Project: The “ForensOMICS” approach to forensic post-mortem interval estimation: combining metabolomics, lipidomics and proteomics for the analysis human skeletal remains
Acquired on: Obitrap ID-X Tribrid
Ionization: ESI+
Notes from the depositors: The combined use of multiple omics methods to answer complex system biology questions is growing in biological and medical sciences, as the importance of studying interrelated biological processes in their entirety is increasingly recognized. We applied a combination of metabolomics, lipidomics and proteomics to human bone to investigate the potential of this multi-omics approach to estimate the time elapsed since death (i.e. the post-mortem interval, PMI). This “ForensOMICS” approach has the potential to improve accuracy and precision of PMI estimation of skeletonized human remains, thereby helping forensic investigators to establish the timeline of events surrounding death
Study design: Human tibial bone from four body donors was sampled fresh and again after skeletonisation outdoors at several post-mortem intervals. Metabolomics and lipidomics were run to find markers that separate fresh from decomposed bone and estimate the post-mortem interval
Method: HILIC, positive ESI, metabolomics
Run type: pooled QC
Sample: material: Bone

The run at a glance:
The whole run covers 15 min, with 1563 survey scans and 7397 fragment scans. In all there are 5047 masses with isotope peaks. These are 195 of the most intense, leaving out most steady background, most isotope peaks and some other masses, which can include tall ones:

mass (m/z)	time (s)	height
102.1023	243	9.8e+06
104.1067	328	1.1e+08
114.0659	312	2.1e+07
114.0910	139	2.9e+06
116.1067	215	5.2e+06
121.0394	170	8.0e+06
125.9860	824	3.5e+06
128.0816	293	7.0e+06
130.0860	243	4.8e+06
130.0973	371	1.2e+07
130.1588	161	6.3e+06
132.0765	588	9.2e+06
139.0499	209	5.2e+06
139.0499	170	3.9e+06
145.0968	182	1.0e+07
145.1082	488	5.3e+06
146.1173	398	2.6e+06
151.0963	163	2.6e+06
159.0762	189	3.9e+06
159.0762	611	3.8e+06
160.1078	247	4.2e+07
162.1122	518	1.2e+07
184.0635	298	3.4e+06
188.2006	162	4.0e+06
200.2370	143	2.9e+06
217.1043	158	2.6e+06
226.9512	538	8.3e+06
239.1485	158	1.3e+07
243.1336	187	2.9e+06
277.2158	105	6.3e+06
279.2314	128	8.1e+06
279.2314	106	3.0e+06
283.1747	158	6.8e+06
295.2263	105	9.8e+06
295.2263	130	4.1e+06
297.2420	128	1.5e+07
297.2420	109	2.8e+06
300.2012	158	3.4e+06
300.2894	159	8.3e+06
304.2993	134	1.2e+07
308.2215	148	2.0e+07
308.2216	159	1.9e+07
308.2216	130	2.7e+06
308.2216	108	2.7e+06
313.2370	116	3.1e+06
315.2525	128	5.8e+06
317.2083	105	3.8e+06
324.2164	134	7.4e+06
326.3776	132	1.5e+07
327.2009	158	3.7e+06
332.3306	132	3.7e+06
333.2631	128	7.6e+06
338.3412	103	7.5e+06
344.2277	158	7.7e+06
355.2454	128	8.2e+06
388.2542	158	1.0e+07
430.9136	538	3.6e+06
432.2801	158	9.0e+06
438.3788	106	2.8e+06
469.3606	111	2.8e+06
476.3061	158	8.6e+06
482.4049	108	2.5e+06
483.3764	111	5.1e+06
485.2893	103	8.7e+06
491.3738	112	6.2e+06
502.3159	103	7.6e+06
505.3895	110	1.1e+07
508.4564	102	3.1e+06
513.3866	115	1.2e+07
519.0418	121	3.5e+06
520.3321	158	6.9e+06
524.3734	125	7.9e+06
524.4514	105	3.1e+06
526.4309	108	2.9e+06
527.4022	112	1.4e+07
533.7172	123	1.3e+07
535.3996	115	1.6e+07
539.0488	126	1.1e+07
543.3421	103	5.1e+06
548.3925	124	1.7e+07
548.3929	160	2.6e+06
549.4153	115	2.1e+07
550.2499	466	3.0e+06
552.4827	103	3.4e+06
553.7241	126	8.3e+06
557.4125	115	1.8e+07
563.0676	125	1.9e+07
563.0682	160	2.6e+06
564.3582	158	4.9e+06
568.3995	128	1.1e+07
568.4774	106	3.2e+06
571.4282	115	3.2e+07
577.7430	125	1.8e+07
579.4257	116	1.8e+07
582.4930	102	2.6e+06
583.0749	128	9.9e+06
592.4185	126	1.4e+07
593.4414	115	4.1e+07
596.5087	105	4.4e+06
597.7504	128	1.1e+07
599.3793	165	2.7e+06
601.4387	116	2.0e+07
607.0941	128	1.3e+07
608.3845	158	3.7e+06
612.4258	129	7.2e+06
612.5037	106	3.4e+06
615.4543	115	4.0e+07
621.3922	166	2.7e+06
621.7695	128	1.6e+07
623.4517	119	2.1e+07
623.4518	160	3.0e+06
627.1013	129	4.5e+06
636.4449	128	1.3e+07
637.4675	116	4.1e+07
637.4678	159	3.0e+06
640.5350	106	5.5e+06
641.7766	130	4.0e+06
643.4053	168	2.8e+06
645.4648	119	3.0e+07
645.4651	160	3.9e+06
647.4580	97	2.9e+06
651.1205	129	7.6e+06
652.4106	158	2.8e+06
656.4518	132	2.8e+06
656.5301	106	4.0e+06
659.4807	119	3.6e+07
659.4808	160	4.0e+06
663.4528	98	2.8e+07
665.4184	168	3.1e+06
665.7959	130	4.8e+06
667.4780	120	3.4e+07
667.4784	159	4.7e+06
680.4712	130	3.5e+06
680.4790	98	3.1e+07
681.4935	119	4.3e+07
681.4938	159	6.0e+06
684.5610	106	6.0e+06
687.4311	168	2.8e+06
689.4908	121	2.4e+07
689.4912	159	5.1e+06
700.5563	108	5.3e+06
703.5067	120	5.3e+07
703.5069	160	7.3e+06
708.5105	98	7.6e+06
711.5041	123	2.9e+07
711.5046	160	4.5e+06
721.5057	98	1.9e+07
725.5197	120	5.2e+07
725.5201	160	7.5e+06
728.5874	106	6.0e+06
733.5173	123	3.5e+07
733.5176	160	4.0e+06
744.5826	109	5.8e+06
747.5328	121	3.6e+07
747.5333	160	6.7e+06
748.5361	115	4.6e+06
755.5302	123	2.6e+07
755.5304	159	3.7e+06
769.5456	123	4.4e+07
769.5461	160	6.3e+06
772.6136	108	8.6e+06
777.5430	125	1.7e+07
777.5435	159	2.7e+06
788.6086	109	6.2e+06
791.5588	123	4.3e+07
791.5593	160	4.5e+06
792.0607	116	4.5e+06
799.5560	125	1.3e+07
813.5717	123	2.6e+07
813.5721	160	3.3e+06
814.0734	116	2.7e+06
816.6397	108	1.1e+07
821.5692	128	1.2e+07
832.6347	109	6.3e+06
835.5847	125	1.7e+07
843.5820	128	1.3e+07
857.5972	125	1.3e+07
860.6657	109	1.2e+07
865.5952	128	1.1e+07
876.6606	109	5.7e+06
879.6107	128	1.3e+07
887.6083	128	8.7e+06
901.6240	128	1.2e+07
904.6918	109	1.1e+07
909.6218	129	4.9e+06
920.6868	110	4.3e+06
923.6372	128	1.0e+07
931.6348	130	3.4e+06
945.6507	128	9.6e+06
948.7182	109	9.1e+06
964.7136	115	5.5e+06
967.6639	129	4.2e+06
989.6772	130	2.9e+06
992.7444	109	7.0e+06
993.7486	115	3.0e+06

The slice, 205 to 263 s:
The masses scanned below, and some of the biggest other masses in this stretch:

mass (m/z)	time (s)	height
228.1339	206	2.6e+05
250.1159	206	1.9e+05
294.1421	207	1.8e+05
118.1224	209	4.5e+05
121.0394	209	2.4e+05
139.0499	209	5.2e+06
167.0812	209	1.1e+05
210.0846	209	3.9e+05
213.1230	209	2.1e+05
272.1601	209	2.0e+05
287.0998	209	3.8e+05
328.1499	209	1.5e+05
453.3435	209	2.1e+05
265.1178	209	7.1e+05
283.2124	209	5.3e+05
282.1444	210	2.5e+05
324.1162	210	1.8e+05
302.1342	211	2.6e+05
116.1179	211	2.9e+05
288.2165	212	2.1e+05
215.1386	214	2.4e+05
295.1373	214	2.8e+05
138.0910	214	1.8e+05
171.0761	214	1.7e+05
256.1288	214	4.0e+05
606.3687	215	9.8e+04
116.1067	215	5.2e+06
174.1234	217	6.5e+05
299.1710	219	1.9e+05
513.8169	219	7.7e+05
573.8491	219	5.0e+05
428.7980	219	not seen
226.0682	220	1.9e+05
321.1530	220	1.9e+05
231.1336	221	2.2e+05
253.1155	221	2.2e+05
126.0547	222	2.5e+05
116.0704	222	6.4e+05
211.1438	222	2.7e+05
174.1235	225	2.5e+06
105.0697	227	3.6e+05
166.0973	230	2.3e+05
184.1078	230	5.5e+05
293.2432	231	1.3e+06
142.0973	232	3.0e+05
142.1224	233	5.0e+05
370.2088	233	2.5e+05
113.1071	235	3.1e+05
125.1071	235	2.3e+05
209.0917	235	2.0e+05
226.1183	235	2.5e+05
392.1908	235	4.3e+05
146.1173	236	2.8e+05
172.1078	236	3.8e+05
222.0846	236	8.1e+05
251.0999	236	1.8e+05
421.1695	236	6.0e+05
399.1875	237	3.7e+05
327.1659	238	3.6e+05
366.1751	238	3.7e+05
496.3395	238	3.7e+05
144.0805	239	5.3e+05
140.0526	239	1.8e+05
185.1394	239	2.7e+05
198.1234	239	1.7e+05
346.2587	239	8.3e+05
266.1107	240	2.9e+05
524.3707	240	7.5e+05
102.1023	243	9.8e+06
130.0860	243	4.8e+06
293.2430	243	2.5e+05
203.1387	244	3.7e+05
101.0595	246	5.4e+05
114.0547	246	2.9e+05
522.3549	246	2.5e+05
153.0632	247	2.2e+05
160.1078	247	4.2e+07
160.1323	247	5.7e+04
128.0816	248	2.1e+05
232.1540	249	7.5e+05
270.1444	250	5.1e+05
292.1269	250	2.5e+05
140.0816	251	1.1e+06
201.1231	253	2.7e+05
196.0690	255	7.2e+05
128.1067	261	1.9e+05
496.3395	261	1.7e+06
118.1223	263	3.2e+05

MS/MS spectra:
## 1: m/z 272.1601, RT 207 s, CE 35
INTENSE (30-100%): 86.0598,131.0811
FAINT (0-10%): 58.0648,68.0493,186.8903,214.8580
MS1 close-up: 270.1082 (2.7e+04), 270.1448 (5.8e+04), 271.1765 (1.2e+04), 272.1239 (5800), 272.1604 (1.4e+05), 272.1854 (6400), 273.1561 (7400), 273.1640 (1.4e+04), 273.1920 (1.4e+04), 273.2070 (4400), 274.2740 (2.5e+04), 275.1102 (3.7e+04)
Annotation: Likely formula C12H21N3O4 ([M+H]+, ion C12H22N3O4+). (p = 1.00). Class: Carboxylic acids and derivatives.
Peak formulas, by exact mass:
  68.0493: C4H6N+
  86.0598: C4H8NO+ (loss of C8H14N2O3)
  131.0811: C5H11N2O2+ (loss of C7H11NO2)

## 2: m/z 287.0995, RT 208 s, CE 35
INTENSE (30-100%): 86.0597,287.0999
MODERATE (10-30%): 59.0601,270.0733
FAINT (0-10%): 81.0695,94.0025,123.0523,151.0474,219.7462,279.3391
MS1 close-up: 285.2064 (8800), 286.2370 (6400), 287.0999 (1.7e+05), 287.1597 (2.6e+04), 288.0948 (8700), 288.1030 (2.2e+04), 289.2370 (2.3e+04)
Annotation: [M+Na]+ of C13H16N2O4, probably Phenylacetylglutamine, NC(=O)CCC(NC(=O)Cc1ccccc1)C(=O)O. (p = 0.84).
Peak formulas, by exact mass:
  59.0601: C2H7N2+
  81.0695: C6H9+
  86.0597: C4H8NO+
  123.0523: C4H8N2NaO+ (loss of C9H8O3)
  151.0474: C5H8N2NaO2+ (loss of C8H8O2)
  270.0733: C13H13NNaO4+ (loss of NH3)
  287.0999: precursor
Possible structures for C13H16N2O4 [M+Na]+ (probability):
  Phenylacetylglutamine, NC(=O)CCC(NC(=O)Cc1ccccc1)C(=O)O 84%
  something else 16%

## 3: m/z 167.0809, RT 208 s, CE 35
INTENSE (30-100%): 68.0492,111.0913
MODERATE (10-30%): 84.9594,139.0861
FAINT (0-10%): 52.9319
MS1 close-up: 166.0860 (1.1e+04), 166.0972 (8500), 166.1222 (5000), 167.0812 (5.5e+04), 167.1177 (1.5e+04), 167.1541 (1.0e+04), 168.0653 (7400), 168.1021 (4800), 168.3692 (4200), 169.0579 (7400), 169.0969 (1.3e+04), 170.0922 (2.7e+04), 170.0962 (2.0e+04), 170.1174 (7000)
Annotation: Ion formula C8H11N2O2+; adduct and structure open. (p = 0.99).
Peak formulas, by exact mass:
  68.0492: C4H6N+ (loss of C4H5NO2)
  111.0913: C6H11N2+ (loss of C2O2)
  139.0861: C7H11N2O+ (loss of CO)

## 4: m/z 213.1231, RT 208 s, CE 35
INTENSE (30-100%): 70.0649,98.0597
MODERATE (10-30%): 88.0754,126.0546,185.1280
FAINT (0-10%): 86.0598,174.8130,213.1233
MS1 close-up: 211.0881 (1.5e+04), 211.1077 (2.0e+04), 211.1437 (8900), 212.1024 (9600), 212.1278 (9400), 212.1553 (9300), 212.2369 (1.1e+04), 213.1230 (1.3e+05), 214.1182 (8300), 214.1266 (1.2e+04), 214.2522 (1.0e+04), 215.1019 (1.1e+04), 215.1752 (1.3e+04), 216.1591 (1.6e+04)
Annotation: Likely formula C10H16N2O3 ([M+H]+, ion C10H17N2O3+). (p = 0.97). Class: Carboxylic acids and derivatives.
Peak formulas, by exact mass:
  70.0649: C4H8N+ (loss of C6H9NO3)
  88.0754: C4H10NO+ (loss of C6H7NO2)
  98.0597: C5H8NO+ (loss of C5H9NO2)
  126.0546: C6H8NO2+ (loss of C4H9NO)
  185.1280: C9H17N2O2+ (loss of CO)
  213.1233: precursor
Possible structures for C10H16N2O3 [M+H]+ (probability):
  2-(morpholine-4-carbonyl)pyrrolidine-1-carbaldehyde, O=CN1CCCC1C(=O)N1CCOCC1 31%
  something else 69%

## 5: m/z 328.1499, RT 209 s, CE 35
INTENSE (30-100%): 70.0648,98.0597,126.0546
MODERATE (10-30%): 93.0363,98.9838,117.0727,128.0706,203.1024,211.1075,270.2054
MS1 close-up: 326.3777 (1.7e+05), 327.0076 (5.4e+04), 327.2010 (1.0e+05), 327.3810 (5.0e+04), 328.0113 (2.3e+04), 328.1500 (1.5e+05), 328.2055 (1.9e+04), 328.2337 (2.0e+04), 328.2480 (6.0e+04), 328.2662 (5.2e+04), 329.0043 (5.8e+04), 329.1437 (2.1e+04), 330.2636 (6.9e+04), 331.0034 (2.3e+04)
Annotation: Likely formula C14H21N3O6 ([M+H]+, ion C14H22N3O6+). (p = 0.95).
Peak formulas, by exact mass:
  70.0648: C4H8N+
  98.0597: C5H8NO+
  126.0546: C6H8NO2+
  128.0706: C6H10NO2+
  203.1024: C8H15N2O4+ (loss of C6H7NO2)
  211.1075: C10H15N2O3+ (loss of C4H7NO3)
Possible structures for C14H21N3O6 [M+H]+ (probability):
  CC(NC(=O)C1CC(O)CN1C(=O)C1CCCN1C=O)C(=O)O (in silico) 22%
  something else 78%

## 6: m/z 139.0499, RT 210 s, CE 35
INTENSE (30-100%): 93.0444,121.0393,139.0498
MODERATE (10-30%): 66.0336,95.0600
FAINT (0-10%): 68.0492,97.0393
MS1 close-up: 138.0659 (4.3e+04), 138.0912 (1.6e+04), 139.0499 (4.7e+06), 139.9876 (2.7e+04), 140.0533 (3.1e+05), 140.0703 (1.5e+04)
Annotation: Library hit: Urocanic acid; C6H6N2O2; [M+H]+; n1c[nH]c(C=CC(=O)O)c1. Compound class: Azoles.
Peak formulas, by exact mass:
  66.0336: C4H4N+ (loss of C2H3NO2)
  68.0492: C4H6N+ (loss of C2HNO2)
  93.0444: C5H5N2+ (loss of CH2O2)
  95.0600: C5H7N2+ (loss of CO2)
  97.0393: C4H5N2O+ (loss of C2H2O)
  121.0393: C6H5N2O+ (loss of H2O)
  139.0498: precursor

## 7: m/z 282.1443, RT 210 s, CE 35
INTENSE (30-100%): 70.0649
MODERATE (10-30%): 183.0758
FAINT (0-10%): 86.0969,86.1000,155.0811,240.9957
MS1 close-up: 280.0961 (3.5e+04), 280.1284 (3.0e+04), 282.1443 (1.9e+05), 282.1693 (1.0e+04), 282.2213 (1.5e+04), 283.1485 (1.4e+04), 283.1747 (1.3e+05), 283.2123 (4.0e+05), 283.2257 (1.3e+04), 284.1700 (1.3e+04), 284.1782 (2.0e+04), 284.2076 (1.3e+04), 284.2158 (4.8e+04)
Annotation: Comes out with scan 2, and together they fit one molecule, C13H16N2O4, as [M+Na]+ there and [M+NH4]+ here. So this ion is probably C13H20N3O4+.
Peak formulas, by exact mass:
  70.0649: C4H8N+
  155.0811: C7H11N2O2+ (loss of C6H9NO2)
  183.0758: C8H11N2O3+ (loss of C5H9NO)

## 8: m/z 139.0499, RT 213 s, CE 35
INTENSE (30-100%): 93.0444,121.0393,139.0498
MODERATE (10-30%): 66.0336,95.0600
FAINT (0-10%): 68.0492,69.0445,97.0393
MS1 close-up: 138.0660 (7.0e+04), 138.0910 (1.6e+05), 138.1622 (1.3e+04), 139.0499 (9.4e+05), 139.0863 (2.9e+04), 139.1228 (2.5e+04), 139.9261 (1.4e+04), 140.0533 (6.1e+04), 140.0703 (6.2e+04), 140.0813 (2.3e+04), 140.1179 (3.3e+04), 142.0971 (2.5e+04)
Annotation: [M+H]+, C6H6N2O2, O=C(O)C=Cc1cnc[nH]1, Urocanic acid [level 2]. Belongs to Organoheterocyclic compounds > Azoles.
Peak formulas, by exact mass:
  66.0336: C4H4N+ (loss of C2H3NO2)
  68.0492: C4H6N+ (loss of C2HNO2)
  69.0445: C3H5N2+ (loss of C3H2O2)
  93.0444: C5H5N2+ (loss of CH2O2)
  95.0600: C5H7N2+ (loss of CO2)
  97.0393: C4H5N2O+ (loss of C2H2O)
  121.0393: C6H5N2O+ (loss of H2O)
  139.0498: precursor

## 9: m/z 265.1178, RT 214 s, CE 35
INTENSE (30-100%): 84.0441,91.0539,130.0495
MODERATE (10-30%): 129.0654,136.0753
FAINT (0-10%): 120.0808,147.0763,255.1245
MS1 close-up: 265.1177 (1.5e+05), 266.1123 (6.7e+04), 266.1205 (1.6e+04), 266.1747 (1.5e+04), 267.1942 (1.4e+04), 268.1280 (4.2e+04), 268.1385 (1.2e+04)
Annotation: Elutes with scan 2, and together they fit one molecule, C13H16N2O4, as [M+Na]+ there and [M+H]+ here. C13H16N2O4, seen as [M+H]+. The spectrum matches Phenylacetylglutamine, N=C(O)CCC(N=C(O)Cc1ccccc1)C(=O)O (MSI level 2). Class: Organic acids and derivatives / Carboxylic acids and derivatives.
Peak formulas, by exact mass:
  84.0441: C4H6NO+ (loss of C9H11NO3)
  91.0539: C7H7+ benzyl/tropylium
  129.0654: C5H9N2O2+ (loss of C8H8O2)
  130.0495: C5H8NO3+ (*C(CCC(=N)O)C(=O)O)
  136.0753: C8H10NO+ (*N=C(O)Cc1ccccc1)
  147.0763: C5H11N2O3+ (loss of C8H6O)

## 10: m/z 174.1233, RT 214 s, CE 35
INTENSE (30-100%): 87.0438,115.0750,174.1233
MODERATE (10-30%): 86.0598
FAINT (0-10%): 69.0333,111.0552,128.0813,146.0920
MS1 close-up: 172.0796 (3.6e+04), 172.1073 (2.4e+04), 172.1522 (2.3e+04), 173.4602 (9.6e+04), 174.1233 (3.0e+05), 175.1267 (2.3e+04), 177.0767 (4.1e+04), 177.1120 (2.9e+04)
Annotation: Likely formula C7H15N3O2 ([M+H]+, ion C7H16N3O2+). (p = 0.99). Class: Carboxylic acids and derivatives.
Peak formulas, by exact mass:
  69.0333: C4H5O+ (loss of C3H11N3O)
  86.0598: C4H8NO+ (loss of C3H8N2O)
  87.0438: C4H7O2+ (loss of C3H9N3)
  115.0750: C6H11O2+ (loss of CH5N3)
  174.1233: precursor
Possible structures for C7H15N3O2 [M+H]+ (probability):
  ethyl 4-(diaminomethylideneamino)butanoate, CCOC(=O)CCCNC(=N)N (in silico) 17%
  something else 83%

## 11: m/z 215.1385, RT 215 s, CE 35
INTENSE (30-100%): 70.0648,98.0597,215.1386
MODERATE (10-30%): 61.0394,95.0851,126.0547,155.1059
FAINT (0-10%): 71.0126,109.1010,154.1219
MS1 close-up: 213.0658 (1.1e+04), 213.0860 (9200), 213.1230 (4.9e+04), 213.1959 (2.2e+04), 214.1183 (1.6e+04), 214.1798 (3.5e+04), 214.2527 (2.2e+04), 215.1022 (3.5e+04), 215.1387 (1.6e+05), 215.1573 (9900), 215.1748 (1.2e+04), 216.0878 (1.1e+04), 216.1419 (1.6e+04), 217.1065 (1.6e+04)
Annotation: Likely formula C10H18N2O3 ([M+H]+, ion C10H19N2O3+). (p = 0.96).
Peak formulas, by exact mass:
  70.0648: C4H8N+ (loss of C6H11NO3)
  71.0126: C3H3O2+ (loss of C7H16N2O)
  95.0851: C7H11+ (loss of C3H8N2O3)
  98.0597: C5H8NO+ (loss of C5H11NO2)
  109.1010: C8H13+ (loss of C2H6N2O3)
  126.0547: C6H8NO2+ (loss of C4H11NO)
  154.1219: C9H16NO+ (loss of CH3NO2)
  155.1059: C9H15O2+ (loss of CH4N2O)
  215.1386: precursor
Possible structures for C10H18N2O3 [M+H]+ (probability):
  Dethiobiotin, CC1NC(=O)NC1CCCCCC(=O)O 35%
  COC(=O)CC1NC(=O)NC1CC(C)C 5%
  CCCCCCC(=O)CC(=O)NC(N)=O (in silico) 4%
  something else 56%

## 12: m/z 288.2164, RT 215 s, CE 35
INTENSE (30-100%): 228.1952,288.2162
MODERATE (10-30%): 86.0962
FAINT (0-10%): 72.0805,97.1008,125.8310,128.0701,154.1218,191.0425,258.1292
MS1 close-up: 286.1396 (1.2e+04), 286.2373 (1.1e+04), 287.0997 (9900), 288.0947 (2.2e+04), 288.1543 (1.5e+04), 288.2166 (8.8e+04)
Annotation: Ion formula C15H30NO4+; adduct and structure open. (p = 0.96).
Peak formulas, by exact mass:
  72.0805: C4H10N+
  86.0962: C5H12N+
  97.1008: C7H13+ (loss of C8H17NO4)
  128.0701: C6H10NO2+ (loss of C9H20O2)
  154.1218: C9H16NO+ (loss of C6H14O3)
  228.1952: C13H26NO2+ (loss of C2H4O2)
  288.2162: precursor

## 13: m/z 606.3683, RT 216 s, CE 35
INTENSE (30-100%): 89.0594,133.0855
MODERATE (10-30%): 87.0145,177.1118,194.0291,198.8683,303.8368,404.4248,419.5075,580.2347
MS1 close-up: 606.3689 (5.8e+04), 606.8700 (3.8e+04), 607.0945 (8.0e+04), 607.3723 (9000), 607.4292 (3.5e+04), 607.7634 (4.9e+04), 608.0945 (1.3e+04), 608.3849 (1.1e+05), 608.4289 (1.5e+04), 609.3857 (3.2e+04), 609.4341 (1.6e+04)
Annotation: Ion formula probably C26H56NO14+.

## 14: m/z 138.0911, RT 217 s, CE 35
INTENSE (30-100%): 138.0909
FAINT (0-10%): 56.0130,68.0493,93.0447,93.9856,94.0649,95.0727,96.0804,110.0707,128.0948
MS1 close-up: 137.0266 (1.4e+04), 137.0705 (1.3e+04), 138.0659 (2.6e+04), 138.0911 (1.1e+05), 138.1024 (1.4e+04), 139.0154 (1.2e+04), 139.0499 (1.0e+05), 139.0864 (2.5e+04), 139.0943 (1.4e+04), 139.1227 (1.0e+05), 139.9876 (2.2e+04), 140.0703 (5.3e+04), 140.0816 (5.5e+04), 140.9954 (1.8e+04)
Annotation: Ion formula C8H12NO+; adduct and structure open. (p = 0.99).
Peak formulas, by exact mass:
  56.0130: C2H2NO+ (loss of C6H10)
  68.0493: C4H6N+ (loss of C4H6O)
  94.0649: C6H8N+ (loss of C2H4O)
  96.0804: C6H10N+ (loss of C2H2O)
  138.0909: precursor
Possible structures for C8H12NO [M]+ (probability):
  5-methoxy-1,2-dimethylpyridin-1-ium, COc1ccc(C)[n+](C)c1 12%
  something else 88%

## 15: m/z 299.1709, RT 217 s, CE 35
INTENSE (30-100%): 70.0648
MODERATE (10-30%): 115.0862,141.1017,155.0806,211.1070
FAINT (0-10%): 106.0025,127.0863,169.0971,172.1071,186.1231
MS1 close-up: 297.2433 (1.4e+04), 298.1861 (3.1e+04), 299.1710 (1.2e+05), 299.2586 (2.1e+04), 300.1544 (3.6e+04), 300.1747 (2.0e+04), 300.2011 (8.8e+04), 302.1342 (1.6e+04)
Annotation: Likely formula C13H22N4O4 ([M+H]+, ion C13H23N4O4+). (p = 0.92).
Peak formulas, by exact mass:
  70.0648: C4H8N+
  106.0025: C4N3O+
  115.0862: C5H11N2O+ (loss of C8H12N2O3)
  127.0863: C6H11N2O+ (loss of C7H12N2O3)
  141.1017: C7H13N2O+ (loss of C6H10N2O3)
  155.0806: C7H11N2O2+ (loss of C6H12N2O2)
  169.0971: C8H13N2O2+ (loss of C5H10N2O2)
  172.1071: C7H14N3O2+ (loss of C6H9NO2)
  186.1231: C8H16N3O2+ (loss of C5H7NO2)
  211.1070: C10H15N2O3+ (loss of C3H8N2O)
Possible structures for C13H22N4O4 [M+H]+ (probability):
  CC(C)C(NC=O)C(=O)NCC(=O)N1CCCC1C(N)=O (in silico) 13%
  something else 87%

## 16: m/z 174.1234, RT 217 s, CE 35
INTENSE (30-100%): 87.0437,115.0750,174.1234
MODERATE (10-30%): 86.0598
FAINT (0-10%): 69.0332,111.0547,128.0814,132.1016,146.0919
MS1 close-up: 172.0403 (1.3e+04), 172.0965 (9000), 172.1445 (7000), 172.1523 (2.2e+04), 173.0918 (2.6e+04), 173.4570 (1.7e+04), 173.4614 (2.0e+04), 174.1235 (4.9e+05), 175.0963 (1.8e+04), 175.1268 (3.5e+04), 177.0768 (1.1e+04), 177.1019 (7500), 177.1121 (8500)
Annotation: Likely formula C7H15N3O2 ([M+H]+, ion C7H16N3O2+). (p = 0.98).
Peak formulas, by exact mass:
  69.0332: C4H5O+ (loss of C3H11N3O)
  86.0598: C4H8NO+ (loss of C3H8N2O)
  87.0437: C4H7O2+ (loss of C3H9N3)
  115.0750: C6H11O2+ (loss of CH5N3)
  128.0814: C5H10N3O+ (loss of C2H6O)
  174.1234: precursor
Possible structures for C7H15N3O2 [M+H]+ (probability):
  ethyl 4-(diaminomethylideneamino)butanoate, CCOC(=O)CCCNC(=N)N (in silico) 17%
  something else 83%

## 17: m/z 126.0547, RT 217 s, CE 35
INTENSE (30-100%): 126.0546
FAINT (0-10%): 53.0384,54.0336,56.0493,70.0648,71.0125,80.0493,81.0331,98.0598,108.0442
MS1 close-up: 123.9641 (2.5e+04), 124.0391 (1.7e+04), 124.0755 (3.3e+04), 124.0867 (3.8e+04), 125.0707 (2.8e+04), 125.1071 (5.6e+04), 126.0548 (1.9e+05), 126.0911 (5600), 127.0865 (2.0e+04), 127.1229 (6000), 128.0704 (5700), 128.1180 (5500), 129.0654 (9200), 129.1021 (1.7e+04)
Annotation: Ion formula C6H8NO2+; adduct and structure open. (p = 1.00).
Peak formulas, by exact mass:
  53.0384: C4H5+ (loss of C2H3NO2)
  54.0336: C3H4N+ (loss of C3H4O2)
  56.0493: C3H6N+ (loss of C3H2O2)
  70.0648: C4H8N+ (loss of C2O2)
  71.0125: C3H3O2+ (loss of C3H5N)
  80.0493: C5H6N+ (loss of CH2O2)
  81.0331: C5H5O+ (loss of CH3NO)
  98.0598: C5H8NO+ (loss of CO)
  108.0442: C6H6NO+ (loss of H2O)
  126.0546: precursor

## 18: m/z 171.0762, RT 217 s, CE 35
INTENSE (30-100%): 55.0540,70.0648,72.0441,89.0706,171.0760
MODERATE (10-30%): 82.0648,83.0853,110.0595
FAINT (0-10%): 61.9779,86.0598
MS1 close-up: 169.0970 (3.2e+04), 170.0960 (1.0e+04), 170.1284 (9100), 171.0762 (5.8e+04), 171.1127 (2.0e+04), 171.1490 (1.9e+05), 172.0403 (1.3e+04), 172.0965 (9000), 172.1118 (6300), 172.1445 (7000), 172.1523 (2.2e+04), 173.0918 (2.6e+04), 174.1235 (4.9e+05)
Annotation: Ion formula C7H11N2O3+; adduct and structure open. (p = 0.99).
Peak formulas, by exact mass:
  55.0540: C4H7+ (loss of C3H4N2O3)
  70.0648: C4H8N+ (loss of C3H3NO3)
  72.0441: C3H6NO+ (loss of C4H5NO2)
  82.0648: C5H8N+ (loss of C2H3NO3)
  83.0853: C6H11+ (loss of CN2O3)
  86.0598: C4H8NO+ (loss of C3H3NO2)
  89.0706: C3H9N2O+ (loss of C4H2O2)
  110.0595: C6H8NO+ (loss of CH3NO2)
  171.0760: precursor

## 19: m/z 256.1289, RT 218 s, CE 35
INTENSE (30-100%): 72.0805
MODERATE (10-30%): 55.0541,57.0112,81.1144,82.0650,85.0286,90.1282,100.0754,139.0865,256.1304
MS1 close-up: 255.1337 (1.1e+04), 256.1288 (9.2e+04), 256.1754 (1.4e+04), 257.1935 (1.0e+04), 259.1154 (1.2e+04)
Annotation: Ion formula C11H18N3O4+; adduct and structure open. (p = 0.99). Class: Carboxylic acids and derivatives.
Peak formulas, by exact mass:
  55.0541: C4H7+
  72.0805: C4H10N+ (loss of C7H8N2O4)
  82.0650: C5H8N+ (loss of C6H10N2O4)
  85.0286: C4H5O2+ (loss of C7H13N3O2)
  100.0754: C5H10NO+ (loss of C6H8N2O3)
  139.0865: C7H11N2O+ (loss of C4H7NO3)
  256.1304: precursor

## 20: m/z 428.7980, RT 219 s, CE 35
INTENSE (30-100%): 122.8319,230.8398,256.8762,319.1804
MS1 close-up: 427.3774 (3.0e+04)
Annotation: Likely inorganic or metal-containing ion. (p = 0.65)

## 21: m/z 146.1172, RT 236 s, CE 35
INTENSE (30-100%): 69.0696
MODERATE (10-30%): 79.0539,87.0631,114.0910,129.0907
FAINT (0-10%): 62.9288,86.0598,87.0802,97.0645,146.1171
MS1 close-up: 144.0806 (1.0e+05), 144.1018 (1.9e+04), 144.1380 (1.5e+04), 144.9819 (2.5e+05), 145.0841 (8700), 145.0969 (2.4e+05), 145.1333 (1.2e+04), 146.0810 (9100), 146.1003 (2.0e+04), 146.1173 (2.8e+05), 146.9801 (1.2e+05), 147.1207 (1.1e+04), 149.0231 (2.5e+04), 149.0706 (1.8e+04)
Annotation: Ion formula C7H16NO2+; adduct and structure open. (p = 1.00).
Peak formulas, by exact mass:
  69.0696: C5H9+ (loss of C2H7NO2)
  79.0539: C6H7+
  86.0598: C4H8NO+ (loss of C3H8O)
  87.0802: C5H11O+ (loss of C2H5NO)
  97.0645: C6H9O+
  114.0910: C6H12NO+ (loss of CH4O)
  129.0907: C7H13O2+ (loss of NH3)
  146.1171: precursor

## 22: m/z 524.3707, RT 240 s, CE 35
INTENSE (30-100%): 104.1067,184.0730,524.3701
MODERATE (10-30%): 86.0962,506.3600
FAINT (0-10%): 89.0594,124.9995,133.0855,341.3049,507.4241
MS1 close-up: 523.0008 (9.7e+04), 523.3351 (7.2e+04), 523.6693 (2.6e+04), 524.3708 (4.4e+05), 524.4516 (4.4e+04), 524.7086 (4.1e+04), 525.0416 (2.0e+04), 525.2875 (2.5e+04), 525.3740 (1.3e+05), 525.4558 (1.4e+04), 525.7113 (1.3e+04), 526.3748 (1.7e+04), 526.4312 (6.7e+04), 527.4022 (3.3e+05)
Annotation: [M+H]+ of LPC 18:0, C26H54NO7P (rule-based lipid annotation).
Peak formulas, by exact mass:
  86.0962: C5H12N+
  104.1067: C5H14NO+
  124.9995: C2H6O4P+
  184.0730: C5H15NO4P+
  341.3049: C21H41O3+ (loss of C5H14NO4P)
  506.3600: C26H53NO6P+ (loss of H2O)
  524.3701: precursor

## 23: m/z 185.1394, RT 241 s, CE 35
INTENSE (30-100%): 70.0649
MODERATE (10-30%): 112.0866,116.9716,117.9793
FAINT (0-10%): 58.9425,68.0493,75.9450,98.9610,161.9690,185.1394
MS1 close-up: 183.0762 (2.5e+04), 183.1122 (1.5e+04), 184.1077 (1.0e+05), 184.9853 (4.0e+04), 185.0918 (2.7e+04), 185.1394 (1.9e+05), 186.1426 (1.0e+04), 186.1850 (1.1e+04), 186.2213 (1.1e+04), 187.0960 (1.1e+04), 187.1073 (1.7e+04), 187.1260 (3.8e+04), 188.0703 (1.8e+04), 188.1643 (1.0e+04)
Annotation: Ion formula C8H17N4O+; adduct and structure open. (p = 0.97).
Peak formulas, by exact mass:
  70.0649: C4H8N+ (loss of C4H9N3O)
  112.0866: C5H10N3+ (loss of C3H7NO)
  185.1394: precursor

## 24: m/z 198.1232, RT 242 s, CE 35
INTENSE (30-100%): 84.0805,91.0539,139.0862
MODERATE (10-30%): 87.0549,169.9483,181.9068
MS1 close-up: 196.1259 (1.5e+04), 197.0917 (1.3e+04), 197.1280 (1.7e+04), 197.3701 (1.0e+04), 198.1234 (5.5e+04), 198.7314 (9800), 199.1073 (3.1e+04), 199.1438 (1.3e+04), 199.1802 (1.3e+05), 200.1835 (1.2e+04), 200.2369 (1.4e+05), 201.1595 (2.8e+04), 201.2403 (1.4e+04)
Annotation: Ion formula C9H16N3O2+; adduct and structure open. (p = 0.99).
Peak formulas, by exact mass:
  84.0805: C5H10N+ (loss of C4H6N2O2)
  87.0549: C3H7N2O+ (loss of C6H9NO)
  91.0539: C7H7+ (loss of C2H9N3O2)
  139.0862: C7H11N2O+ (loss of C2H5NO)

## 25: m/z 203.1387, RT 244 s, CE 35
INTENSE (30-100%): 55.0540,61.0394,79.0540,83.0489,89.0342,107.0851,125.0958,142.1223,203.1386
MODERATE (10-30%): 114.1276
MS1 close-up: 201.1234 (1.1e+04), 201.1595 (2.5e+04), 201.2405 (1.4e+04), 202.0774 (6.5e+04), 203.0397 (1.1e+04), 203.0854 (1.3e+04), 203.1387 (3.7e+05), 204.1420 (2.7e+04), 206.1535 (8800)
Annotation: Likely formula C9H18N2O3 ([M+H]+, ion C9H19N2O3+). (p = 0.88).
Peak formulas, by exact mass:
  55.0540: C4H7+ (loss of C5H12N2O3)
  79.0540: C6H7+
  83.0489: C5H7O+ (loss of C4H12N2O2)
  89.0342: C2H5N2O2+ (loss of C7H14O)
  107.0851: C8H11+
  114.1276: C7H16N+ (loss of C2H3NO3)
  125.0958: C8H13O+ (loss of CH6N2O2)
  142.1223: C8H16NO+ (loss of CH3NO2)
  203.1386: precursor

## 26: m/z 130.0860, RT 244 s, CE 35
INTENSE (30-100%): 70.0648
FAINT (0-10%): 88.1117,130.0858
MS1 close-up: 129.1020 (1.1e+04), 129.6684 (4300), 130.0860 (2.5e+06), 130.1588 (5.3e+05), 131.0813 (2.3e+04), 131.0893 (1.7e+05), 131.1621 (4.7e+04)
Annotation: Ion formula C6H12NO2+; adduct and structure open. (p = 0.99).
Peak formulas, by exact mass:
  70.0648: C4H8N+ (loss of C2H4O2)
  130.0858: precursor
Possible structures for C6H11NO2 [M+H]+ (probability):
  O=C(O)CC1CCCN1 21%
  Methyl D-prolinate, COC(=O)C1CCCN1 5%
  something else 74%

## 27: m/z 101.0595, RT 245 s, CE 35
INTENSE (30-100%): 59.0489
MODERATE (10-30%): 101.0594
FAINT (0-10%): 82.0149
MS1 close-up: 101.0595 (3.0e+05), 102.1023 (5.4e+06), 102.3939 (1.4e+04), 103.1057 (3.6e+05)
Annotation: Ion formula C5H9O2+; adduct and structure open. May be an in-source fragment. (p = 0.98).
Peak formulas, by exact mass:
  59.0489: C3H7O+ (loss of C2H2O)
  101.0594: precursor

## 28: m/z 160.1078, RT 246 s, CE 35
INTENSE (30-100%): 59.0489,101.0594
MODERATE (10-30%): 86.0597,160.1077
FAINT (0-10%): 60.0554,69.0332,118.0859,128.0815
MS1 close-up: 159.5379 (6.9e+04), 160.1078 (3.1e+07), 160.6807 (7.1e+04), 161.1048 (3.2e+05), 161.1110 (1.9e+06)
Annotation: Likely formula C6H13N3O2 ([M+H]+, ion C6H14N3O2+). (p = 1.00). Class: Carboxylic acids and derivatives.
Peak formulas, by exact mass:
  59.0489: C3H7O+ (loss of C3H7N3O)
  69.0332: C4H5O+ (loss of C2H9N3O)
  86.0597: C4H8NO+ (loss of C2H6N2O)
  101.0594: C5H9O2+ (loss of CH5N3)
  118.0859: C5H12NO2+ (loss of CH2N2)
  160.1077: precursor
Possible structures for C6H13N3O2 [M+H]+ (probability):
  Guanidinobutyric acid methyl ester, COC(=O)CCCNC(=N)N 49%
  something else 51%

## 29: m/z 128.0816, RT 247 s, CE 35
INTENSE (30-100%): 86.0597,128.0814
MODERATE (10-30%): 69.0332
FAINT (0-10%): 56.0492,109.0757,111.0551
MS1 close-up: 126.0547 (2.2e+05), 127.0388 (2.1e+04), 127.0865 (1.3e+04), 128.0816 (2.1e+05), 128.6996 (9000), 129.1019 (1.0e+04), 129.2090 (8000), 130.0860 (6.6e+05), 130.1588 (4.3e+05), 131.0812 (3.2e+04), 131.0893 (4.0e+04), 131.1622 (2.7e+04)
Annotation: Ion formula C5H10N3O+; adduct and structure open. (p = 1.00).
Peak formulas, by exact mass:
  69.0332: C4H5O+ (loss of CH5N3)
  86.0597: C4H8NO+ (loss of CH2N2)
  111.0551: C5H7N2O+ (loss of NH3)
  128.0814: precursor

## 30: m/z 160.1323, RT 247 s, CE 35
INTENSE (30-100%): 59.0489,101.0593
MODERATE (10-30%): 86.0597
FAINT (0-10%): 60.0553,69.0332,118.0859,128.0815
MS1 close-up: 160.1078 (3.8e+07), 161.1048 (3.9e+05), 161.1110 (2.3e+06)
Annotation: Ion formula C8H18NO2+; adduct and structure open. May be an in-source fragment. (p = 1.00).
Peak formulas, by exact mass:
  59.0489: C3H7O+ (loss of C5H11NO)
  69.0332: C4H5O+
  86.0597: C4H8NO+ (loss of C4H10O)
  101.0593: C5H9O2+ (loss of C3H9N)
  118.0859: C5H12NO2+ (loss of C3H6)

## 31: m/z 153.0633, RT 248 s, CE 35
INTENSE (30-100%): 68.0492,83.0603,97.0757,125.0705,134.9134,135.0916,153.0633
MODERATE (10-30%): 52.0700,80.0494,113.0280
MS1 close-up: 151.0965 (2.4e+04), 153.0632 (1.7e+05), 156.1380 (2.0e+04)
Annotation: Ion formula C5H10N2NaO2+; adduct and structure open. This ion alone may not settle the call. (p = 0.98).
Peak formulas, by exact mass:
  68.0492: C4H6N+ (loss of CH4NNaO2)
  80.0494: C5H6N+
  83.0603: C4H7N2+ (loss of CH3NaO2)
  153.0633: precursor

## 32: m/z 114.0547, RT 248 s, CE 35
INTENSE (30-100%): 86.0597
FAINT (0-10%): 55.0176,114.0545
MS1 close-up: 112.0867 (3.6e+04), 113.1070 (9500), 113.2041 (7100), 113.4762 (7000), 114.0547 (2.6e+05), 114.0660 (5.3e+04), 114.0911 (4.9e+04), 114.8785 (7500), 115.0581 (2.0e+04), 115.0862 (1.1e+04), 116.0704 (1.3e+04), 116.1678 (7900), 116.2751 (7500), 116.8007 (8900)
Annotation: Ion formula C5H8NO2+; adduct and structure open. (p = 1.00).
Peak formulas, by exact mass:
  55.0176: C3H3O+ (loss of C2H5NO)
  86.0597: C4H8NO+ (loss of CO)
  114.0545: precursor
Possible structures (probability):
  5-aminolevulinic acid, NCC(=O)CCC(=O)O as [M+H-H2O]+ 22%
  N=C1CCCC(=O)O1 as [M+H]+ (in silico) 8%
  Glutarimide, O=C1CCCC(=O)N1 as [M+H]+ 7%
  something else 63%

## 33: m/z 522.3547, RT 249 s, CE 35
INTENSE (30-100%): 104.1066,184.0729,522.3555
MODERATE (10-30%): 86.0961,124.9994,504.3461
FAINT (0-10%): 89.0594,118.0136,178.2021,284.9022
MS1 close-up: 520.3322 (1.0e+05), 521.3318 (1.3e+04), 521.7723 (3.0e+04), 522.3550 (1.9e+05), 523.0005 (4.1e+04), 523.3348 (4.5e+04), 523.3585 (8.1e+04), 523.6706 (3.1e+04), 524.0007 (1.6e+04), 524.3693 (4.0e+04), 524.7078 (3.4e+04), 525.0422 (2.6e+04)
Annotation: [M+H]+ of LPC 18:1, C26H52NO7P (rule-based lipid annotation).
Peak formulas, by exact mass:
  86.0961: C5H12N+
  104.1066: C5H14NO+
  124.9994: C2H6O4P+
  184.0729: C5H15NO4P+
  522.3555: precursor

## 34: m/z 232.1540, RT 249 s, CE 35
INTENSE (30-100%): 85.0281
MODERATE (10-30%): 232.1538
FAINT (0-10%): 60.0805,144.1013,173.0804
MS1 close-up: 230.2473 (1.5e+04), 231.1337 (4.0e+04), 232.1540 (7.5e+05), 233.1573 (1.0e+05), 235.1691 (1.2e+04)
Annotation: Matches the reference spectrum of CAR 4:0: C11H22NO4, ion [M]+.
Peak formulas, by exact mass:
  60.0805: C3H10N+ (loss of C8H12O4)
  85.0281: C4H5O2+ (loss of C7H17NO2)
  144.1013: C7H14NO2+ (loss of C4H8O2)
  173.0804: C8H13O4+ (loss of C3H9N)
  232.1538: precursor

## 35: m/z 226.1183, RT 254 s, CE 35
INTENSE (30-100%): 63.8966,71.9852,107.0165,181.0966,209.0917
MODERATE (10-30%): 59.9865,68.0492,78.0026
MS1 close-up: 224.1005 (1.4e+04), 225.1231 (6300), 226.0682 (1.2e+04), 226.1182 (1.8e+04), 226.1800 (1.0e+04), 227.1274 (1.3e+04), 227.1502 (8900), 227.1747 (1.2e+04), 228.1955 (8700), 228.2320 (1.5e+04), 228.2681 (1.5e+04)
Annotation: Ion formula probably C10H16N3O3+. (p = 0.79) The spectrum may be mixed.
Peak formulas, by exact mass:
  68.0492: C4H6N+ (loss of C6H10N2O3)
  181.0966: C9H13N2O2+ (loss of CH3NO)
  209.0917: C10H13N2O3+ (loss of NH3)

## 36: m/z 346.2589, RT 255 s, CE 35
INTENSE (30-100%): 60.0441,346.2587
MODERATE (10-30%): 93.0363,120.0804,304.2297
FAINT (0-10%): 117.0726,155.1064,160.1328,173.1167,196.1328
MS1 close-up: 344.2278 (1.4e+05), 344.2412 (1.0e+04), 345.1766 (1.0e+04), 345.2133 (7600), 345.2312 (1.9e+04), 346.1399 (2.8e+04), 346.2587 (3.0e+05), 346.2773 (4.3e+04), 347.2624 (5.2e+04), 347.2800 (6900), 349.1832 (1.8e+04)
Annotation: Tentative formulas, best first: C18H36NO5+, score 0.55. Under C18H36NO5+: fragment formulas: 173.1167 C9H17O3+, 160.1328 C8H18NO2+, 155.1064 C9H15O2+, 120.0804 C8H10N+, 60.0441 C2H6NO+.

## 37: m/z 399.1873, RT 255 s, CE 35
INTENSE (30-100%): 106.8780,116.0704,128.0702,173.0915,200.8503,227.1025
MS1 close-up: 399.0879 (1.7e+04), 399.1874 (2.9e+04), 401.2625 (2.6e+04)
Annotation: Likely formula C17H26N4O7 ([M+H]+, ion C17H27N4O7+). (p = 0.79). Class: Polypeptides.
Peak formulas, by exact mass:
  116.0704: C5H10NO2+
  128.0702: C6H10NO2+
  173.0915: C7H13N2O3+
  227.1025: C10H15N2O4+ (loss of C7H12N2O3)

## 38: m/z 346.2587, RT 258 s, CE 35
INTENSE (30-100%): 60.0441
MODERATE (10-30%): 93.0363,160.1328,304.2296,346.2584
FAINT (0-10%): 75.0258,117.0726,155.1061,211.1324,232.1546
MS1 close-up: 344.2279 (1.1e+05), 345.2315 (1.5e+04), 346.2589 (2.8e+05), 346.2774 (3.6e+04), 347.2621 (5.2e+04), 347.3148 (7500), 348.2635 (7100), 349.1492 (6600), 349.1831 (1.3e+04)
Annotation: Tentative formulas, best first: C18H36NO5+, score 0.46.

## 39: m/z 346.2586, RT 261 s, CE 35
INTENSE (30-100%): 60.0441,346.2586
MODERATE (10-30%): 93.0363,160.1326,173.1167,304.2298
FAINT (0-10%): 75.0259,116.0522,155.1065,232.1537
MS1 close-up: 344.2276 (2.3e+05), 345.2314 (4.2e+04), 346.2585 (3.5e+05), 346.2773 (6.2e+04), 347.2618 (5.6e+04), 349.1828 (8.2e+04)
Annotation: Tentative formulas, best first: C18H36NO5+, score 0.70. Under C18H36NO5+: fragments: 232.1537 C11H22NO4+, 173.1167 C9H17O3+, 160.1326 C8H18NO2+, 155.1065 C9H15O2+, 60.0441 C2H6NO+.

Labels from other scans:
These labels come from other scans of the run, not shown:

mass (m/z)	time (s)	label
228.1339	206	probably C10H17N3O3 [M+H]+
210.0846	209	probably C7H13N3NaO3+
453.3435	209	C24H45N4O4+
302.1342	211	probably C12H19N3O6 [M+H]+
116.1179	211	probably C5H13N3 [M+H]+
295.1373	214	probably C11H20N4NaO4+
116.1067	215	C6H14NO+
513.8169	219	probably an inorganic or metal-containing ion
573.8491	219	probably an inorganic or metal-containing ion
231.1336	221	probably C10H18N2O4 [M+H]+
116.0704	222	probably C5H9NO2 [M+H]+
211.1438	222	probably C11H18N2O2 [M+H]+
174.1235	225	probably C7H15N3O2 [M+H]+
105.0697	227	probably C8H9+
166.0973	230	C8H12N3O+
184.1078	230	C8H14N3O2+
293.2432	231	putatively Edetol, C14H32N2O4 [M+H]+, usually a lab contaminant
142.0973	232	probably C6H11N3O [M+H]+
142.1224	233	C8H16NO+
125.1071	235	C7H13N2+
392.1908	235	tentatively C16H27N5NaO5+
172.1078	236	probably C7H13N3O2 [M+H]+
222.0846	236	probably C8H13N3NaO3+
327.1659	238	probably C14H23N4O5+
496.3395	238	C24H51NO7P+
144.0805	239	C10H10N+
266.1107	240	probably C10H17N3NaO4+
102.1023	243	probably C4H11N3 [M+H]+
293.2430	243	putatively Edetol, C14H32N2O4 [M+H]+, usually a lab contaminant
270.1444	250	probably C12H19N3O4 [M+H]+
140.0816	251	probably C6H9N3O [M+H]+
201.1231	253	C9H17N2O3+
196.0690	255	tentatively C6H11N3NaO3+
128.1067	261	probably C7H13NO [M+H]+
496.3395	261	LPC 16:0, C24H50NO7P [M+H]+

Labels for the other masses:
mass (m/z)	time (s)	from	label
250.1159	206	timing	probably [M+Na]+ of the molecule that gives 228.1339 (C10H17N3O3)
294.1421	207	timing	probably [M+Na]+ of the molecule that gives 272.1601 (C12H21N3O4)
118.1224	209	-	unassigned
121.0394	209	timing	probably [M+H-H2O]+ of the molecule that gives 139.0499 (putatively Urocanic acid)
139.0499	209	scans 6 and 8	putatively Urocanic acid, C6H6N2O2 [M+H]+
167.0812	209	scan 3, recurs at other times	C8H11N2O2+ (perhaps background, or a peak's tail)
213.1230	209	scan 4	probably C10H16N2O3 [M+H]+
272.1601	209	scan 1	probably C12H21N3O4 [M+H]+
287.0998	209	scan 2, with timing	probably [M+Na]+ of the molecule that gives 265.1178 (putatively Phenylacetylglutamine)
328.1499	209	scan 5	probably C14H21N3O6 [M+H]+
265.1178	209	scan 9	putatively Phenylacetylglutamine, C13H16N2O4 [M+H]+
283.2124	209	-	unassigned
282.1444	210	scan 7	tentatively C13H20N3O4+
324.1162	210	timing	probably [M+Na]+ of the molecule that gives 302.1342 (C12H19N3O6)
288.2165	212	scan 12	C15H30NO4+
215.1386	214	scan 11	probably C10H18N2O3 [M+H]+
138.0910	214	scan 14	C8H12NO+
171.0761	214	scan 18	C7H11N2O3+
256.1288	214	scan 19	C11H18N3O4+
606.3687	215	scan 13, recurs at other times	tentatively C26H56NO14+ (perhaps background, or a peak's tail)
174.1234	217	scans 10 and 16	probably C7H15N3O2 [M+H]+
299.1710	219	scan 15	probably C13H22N4O4 [M+H]+
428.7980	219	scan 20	probably an inorganic or metal-containing ion (not in the survey scan, so doubtful)
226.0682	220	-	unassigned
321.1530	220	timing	probably [M+Na]+ of the molecule that gives 299.1710 (C13H22N4O4)
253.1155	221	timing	probably [M+Na]+ of the molecule that gives 231.1336 (C10H18N2O4)
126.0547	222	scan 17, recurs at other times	C6H8NO2+ (perhaps background, or a peak's tail)
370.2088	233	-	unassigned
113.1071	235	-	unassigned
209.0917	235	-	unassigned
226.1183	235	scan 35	tentatively C10H16N3O3+ (the spectrum may be mixed)
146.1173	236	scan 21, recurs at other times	C7H16NO2+ (perhaps background, or a peak's tail)
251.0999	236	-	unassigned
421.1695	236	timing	probably [M+Na]+ of the molecule that gives 399.1875 (C17H26N4O7)
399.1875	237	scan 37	probably C17H26N4O7 [M+H]+
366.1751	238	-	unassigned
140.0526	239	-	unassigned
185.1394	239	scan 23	C8H17N4O+
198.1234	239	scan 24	C9H16N3O2+
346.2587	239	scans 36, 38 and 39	unassigned
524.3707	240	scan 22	LPC 18:0, C26H54NO7P [M+H]+
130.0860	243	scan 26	C6H12NO2+
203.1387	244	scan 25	probably C9H18N2O3 [M+H]+
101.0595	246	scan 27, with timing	C5H9O2+, probably an in-source fragment of the molecule that gives 160.1078 (C6H13N3O2)
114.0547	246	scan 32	C5H8NO2+
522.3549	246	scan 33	LPC 18:1, C26H52NO7P [M+H]+
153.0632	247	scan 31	probably C5H10N2NaO2+
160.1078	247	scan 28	probably C6H13N3O2 [M+H]+
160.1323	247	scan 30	C8H18NO2+
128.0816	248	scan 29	C5H10N3O+
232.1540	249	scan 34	putatively CAR 4:0, C11H22NO4 [M]+
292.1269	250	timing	probably [M+Na]+ of the molecule that gives 270.1444 (C12H19N3O4)
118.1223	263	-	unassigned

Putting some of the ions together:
- At 206 s, 2 masses probably come from one molecule, C10H17N3O3: 228.1339 [M+H]+ and 250.1159 [M+Na]+.
- At 209 s, 2 masses probably come from one molecule, putatively Urocanic acid (C6H6N2O2): 139.0499 [M+H]+ and 121.0394 [M+H-H2O]+.
- At 209 s, 2 masses probably come from one molecule, C12H21N3O4: 272.1601 [M+H]+ and 294.1421 [M+Na]+.
- At 209 s, 2 masses probably come from one molecule, putatively Phenylacetylglutamine (C13H16N2O4): 265.1178 [M+H]+ and 287.0998 [M+Na]+.
- At 211 s, 2 masses probably come from one molecule, C12H19N3O6: 302.1342 [M+H]+ and 324.1162 [M+Na]+.
- At 219 s, 2 masses probably come from one molecule, C13H22N4O4: 299.1710 [M+H]+ and 321.1530 [M+Na]+.
- At 221 s, 2 masses probably come from one molecule, C10H18N2O4: 231.1336 [M+H]+ and 253.1155 [M+Na]+.
- At 237 s, 2 masses probably come from one molecule, C17H26N4O7: 399.1875 [M+H]+ and 421.1695 [M+Na]+.
- At 247 s, 2 masses probably come from one molecule, C6H13N3O2: 160.1078 [M+H]+ and 101.0595 fragment.
- At 250 s, 2 masses probably come from one molecule, C12H19N3O4: 270.1444 [M+H]+ and 292.1269 [M+Na]+.